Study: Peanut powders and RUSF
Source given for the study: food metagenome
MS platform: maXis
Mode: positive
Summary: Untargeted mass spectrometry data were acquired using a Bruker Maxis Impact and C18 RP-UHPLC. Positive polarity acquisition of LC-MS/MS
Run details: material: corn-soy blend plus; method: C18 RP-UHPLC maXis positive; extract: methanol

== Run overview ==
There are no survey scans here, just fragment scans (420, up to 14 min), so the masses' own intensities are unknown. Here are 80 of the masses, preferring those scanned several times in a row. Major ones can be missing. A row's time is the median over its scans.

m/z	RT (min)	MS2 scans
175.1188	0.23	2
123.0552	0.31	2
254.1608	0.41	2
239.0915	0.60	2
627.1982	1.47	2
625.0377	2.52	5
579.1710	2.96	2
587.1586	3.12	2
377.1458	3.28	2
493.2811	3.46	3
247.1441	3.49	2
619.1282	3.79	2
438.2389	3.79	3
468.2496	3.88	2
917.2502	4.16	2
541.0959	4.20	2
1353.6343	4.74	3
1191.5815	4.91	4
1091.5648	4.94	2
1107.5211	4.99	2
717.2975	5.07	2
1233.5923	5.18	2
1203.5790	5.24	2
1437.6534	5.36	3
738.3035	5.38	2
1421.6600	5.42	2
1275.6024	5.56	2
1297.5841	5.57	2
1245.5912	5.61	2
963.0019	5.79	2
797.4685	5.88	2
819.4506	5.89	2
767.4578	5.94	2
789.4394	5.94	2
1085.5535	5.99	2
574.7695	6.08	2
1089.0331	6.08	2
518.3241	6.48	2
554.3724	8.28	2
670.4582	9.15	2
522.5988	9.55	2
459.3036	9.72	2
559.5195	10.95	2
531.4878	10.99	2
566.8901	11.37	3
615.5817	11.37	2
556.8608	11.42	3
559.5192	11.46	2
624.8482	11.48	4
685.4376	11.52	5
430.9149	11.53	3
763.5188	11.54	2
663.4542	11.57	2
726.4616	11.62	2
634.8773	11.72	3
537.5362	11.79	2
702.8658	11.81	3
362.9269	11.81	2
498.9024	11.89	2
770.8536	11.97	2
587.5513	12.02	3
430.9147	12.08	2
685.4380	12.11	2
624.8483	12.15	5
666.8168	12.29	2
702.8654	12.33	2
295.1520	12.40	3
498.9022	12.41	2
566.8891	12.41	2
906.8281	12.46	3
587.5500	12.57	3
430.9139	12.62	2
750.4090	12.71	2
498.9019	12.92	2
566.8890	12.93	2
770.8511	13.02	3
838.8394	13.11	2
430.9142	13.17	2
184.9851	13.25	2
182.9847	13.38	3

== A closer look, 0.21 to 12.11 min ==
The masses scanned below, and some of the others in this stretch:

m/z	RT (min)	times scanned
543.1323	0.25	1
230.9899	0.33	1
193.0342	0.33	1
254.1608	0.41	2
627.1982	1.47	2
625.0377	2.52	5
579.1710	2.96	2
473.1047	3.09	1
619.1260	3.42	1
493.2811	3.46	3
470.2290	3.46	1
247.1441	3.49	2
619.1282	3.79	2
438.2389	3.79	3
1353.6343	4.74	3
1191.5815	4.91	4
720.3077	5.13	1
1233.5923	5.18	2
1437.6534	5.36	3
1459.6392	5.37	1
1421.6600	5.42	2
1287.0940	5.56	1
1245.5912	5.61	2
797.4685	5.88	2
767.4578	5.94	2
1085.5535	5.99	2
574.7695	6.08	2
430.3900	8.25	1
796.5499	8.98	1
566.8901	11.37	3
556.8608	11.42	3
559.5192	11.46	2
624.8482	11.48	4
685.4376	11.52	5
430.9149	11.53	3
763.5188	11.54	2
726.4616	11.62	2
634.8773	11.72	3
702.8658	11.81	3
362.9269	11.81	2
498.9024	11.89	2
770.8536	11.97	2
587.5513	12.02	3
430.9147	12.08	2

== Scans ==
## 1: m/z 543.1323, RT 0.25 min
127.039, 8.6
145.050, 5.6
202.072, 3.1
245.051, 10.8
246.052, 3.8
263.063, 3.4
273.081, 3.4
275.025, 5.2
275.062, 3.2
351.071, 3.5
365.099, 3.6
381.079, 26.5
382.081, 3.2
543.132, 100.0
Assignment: Precursor loses C6H10O5 to 381.079. Small ions: 127.039 C6H7O3+.

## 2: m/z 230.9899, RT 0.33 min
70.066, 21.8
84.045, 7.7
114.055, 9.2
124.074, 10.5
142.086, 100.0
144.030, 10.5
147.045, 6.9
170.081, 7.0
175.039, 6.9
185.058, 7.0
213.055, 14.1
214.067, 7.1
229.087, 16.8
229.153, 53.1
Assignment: No confident match or formula.

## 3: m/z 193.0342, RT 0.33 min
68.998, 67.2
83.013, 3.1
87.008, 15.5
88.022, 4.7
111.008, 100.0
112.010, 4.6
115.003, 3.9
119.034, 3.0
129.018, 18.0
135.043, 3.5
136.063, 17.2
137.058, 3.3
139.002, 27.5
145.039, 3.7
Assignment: [M+H]+ of Citric acid (C6H8O7); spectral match. O=C(O)CC(O)(CC(=O)O)C(=O)O.
Assigned peaks:
129.018 = C5H5O4+ (CH2O2 + H2O lost)
115.003 = C4H3O4+ (C2H6O3 lost)
111.008 = C5H3O3+
87.008 = C3H3O3+
68.998 = C3HO2+

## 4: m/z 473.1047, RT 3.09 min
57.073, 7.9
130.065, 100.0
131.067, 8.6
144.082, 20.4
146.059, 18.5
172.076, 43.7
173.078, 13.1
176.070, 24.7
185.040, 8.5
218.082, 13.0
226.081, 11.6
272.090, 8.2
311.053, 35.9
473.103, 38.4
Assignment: Small ions: 130.065 C9H8N+.

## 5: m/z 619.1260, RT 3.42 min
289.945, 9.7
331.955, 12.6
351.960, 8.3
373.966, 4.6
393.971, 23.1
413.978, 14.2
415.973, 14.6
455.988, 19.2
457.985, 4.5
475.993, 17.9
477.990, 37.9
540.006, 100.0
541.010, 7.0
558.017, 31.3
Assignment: Likely inorganic or metal-containing ion.

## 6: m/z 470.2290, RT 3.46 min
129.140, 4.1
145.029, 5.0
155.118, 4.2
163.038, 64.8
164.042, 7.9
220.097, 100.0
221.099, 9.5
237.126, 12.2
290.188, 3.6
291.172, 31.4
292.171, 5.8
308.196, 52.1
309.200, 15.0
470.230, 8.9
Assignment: Tentatively NCCCN(CCCCNC(=O)C=Cc1ccc(O)c(O)c1)C(=O)C=Cc1ccc(O)c(O)c1 or a related isomer (C25H31N3O6, [M+H]+).
Assigned peaks:
470.230 = C25H32N3O6+ precursor
308.196 = C16H26N3O3+
291.172 = C19H21N3+•
237.126 = C15H15N3+•
220.097 = C12H14NO3+
163.038 = C9H7O3+
155.118 = C8H15N2O+
145.029 = C9H5O2+

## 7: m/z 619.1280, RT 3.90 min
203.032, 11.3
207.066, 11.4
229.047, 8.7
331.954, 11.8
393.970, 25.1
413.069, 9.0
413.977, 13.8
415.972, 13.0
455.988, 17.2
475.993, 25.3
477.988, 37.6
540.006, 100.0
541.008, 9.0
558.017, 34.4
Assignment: Likely inorganic or metal-containing ion.

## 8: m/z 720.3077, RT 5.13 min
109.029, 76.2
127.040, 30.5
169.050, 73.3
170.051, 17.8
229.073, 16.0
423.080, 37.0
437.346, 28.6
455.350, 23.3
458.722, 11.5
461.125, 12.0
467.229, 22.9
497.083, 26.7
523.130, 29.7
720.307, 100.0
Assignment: Best ion formula, uncertain: C32H50NO17+.
Assigned peaks:
720.307 = C32H50NO17+ precursor
523.130 = C20H27O16+
467.229 = C24H35O9+
229.073 = C13H11NO3+•
169.050 = C8H9O4+
127.040 = C6H7O3+
109.029 = C6H5O2+

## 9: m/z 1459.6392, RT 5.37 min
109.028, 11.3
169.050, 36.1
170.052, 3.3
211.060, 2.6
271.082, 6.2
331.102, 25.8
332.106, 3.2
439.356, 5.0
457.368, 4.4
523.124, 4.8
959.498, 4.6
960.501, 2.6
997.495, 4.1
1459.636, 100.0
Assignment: Small ions: 169.050 C8H9O4+, 109.028 C6H5O2+.

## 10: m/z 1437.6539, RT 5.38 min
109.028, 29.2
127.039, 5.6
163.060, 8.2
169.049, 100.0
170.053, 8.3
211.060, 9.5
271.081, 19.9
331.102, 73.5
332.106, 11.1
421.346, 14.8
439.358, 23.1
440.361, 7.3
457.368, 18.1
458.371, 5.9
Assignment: Neutral formula C67H104O33 ([M+H]+); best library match soyasaponin Ab, SMILES CC(=O)OCC1OC(OC2C(O)COC(OC3C(O)C(C)(C)CC4C5=CCC6C7(C)CCC(OC8OC(C(=O)O)C(O)C(O)C8OC8OC(CO)C(O)C(O)C8OC8OC(CO)C(O)C(O)C8O)C(C)(CO)C7CCC6(C)C5(C)CCC43C)C2O)C(OC(C)=O)C(OC(C)=O)C1OC(C)=O. A positional isomer or stereoisomer could give the same spectrum.

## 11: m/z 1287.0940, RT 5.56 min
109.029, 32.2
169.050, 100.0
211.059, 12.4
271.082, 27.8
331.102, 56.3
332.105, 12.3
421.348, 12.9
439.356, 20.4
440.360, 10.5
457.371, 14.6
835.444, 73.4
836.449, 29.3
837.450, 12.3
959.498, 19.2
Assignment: Unassigned.

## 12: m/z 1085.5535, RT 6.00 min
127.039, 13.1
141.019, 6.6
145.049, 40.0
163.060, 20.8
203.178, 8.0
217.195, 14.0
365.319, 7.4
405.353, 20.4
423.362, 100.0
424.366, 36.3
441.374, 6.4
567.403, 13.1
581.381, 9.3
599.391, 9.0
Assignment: Tentatively CC1=C(O)C(=O)CC(OC2CC(C)(C)CC3C4=CCC5C6(C)CCC(OC7OC(C(=O)O)C(O)C(O)C7OC7OC(CO)C(O)C(O)C7OC7OC(CO)C(O)C(O)C7O)C(C)(CO)C6CCC5(C)C4(C)CCC23C)O1 or a related isomer (C54H84O22, [M+H]+).
Assigned peaks:
441.374 = C30H49O2+
423.362 = C30H47O+
405.353 = C30H45+
365.319 = C27H41+
217.195 = C16H25+
163.060 = C6H11O5+
145.049 = C6H9O4+
141.019 = C6H5O4+
127.039 = C6H7O3+

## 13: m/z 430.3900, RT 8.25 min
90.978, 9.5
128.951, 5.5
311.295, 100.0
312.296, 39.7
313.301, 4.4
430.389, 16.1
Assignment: Tentatively bis(2-hydroxyethyl)-methyl-(2-octadecanoyloxyethyl)azanium, CCCCCCCCCCCCCCCCCC(=O)OCC[N+](C)(CCO)CCO or a related isomer (C25H52NO4, [M]+).
Assigned peaks:
430.389 = C25H52NO4+ precursor
311.295 = C20H39O2+

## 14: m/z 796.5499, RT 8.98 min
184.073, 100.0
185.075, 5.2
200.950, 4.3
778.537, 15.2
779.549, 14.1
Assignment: Probably PC 36:5;O, C44H78NO9P, as [M+H]+.
Assigned peaks:
778.537 = C44H77NO8P+ (H2O lost)
184.073 = C5H15NO4P+

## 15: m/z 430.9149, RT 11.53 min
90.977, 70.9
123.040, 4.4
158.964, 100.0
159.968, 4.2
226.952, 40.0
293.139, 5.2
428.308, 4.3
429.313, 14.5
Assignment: Likely salt cluster ion.

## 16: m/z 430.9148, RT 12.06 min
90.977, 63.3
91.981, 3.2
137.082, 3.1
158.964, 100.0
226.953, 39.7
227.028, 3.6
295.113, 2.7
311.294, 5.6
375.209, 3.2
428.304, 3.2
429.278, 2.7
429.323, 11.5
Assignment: Likely salt cluster ion.

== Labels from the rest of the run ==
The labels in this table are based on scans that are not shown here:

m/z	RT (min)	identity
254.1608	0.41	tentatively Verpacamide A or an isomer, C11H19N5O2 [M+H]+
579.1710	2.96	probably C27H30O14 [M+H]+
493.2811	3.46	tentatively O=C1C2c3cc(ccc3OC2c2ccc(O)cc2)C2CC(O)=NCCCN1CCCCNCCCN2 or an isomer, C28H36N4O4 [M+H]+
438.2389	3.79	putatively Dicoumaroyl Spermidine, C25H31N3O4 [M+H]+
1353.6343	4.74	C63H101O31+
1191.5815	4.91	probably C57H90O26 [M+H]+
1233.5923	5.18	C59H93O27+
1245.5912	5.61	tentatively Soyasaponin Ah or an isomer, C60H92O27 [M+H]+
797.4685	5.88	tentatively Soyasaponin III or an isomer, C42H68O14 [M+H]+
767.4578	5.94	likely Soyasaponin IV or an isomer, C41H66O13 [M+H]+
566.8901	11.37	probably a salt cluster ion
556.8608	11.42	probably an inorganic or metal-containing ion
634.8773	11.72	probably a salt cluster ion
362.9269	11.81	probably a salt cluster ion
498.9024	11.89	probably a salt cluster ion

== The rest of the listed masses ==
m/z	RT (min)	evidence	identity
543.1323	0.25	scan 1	unknown
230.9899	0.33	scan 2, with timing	probably [M+K]+ of the molecule that gives 193.0342 (putatively Citric acid)
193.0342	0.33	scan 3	putatively Citric acid, C6H8O7 [M+H]+
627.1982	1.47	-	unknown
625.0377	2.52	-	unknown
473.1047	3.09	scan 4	unknown
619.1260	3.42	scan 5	probably an inorganic or metal-containing ion
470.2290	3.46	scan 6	tentatively NCCCN(CCCCNC(=O)C=Cc1ccc(O)c(O)c1)C(=O)C=Cc1ccc(O)c(O)c1 or an isomer, C25H31N3O6 [M+H]+
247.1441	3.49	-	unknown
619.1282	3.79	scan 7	probably an inorganic or metal-containing ion
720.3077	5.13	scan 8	tentatively C32H50NO17+
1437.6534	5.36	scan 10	putatively soyasaponin Ab or an isomer, C67H104O33 [M+H]+
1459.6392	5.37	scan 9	unknown
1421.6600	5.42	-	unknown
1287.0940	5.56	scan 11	unknown
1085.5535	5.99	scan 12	tentatively CC1=C(O)C(=O)CC(OC2CC(C)(C)CC3C4=CCC5C6(C)CCC(OC7OC(C(=O)O)C(O)C(O)C7OC7OC(CO)C(O)C(O)C7OC7OC(CO)C(O)C(O)C7O)C(C)(CO)C6CCC5(C)C4(C)CCC23C)O1 or an isomer, C54H84O22 [M+H]+
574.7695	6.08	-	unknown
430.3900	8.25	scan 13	tentatively bis(2-hydroxyethyl)-methyl-(2-octadecanoyloxyethyl)azanium or an isomer, C25H52NO4 [M]+, usually a lab contaminant
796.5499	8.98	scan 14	likely PC 36:5;O, C44H78NO9P [M+H]+
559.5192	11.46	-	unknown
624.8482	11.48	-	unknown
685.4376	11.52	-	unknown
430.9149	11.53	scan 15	probably a salt cluster ion
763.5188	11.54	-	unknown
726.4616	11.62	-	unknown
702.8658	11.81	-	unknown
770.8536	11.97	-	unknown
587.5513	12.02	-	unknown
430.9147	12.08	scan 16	probably a salt cluster ion

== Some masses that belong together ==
- At 0.33 min, 2 masses probably come from one molecule, putatively Citric acid (C6H8O7): 193.0342 [M+H]+ and 230.9899 [M+K]+.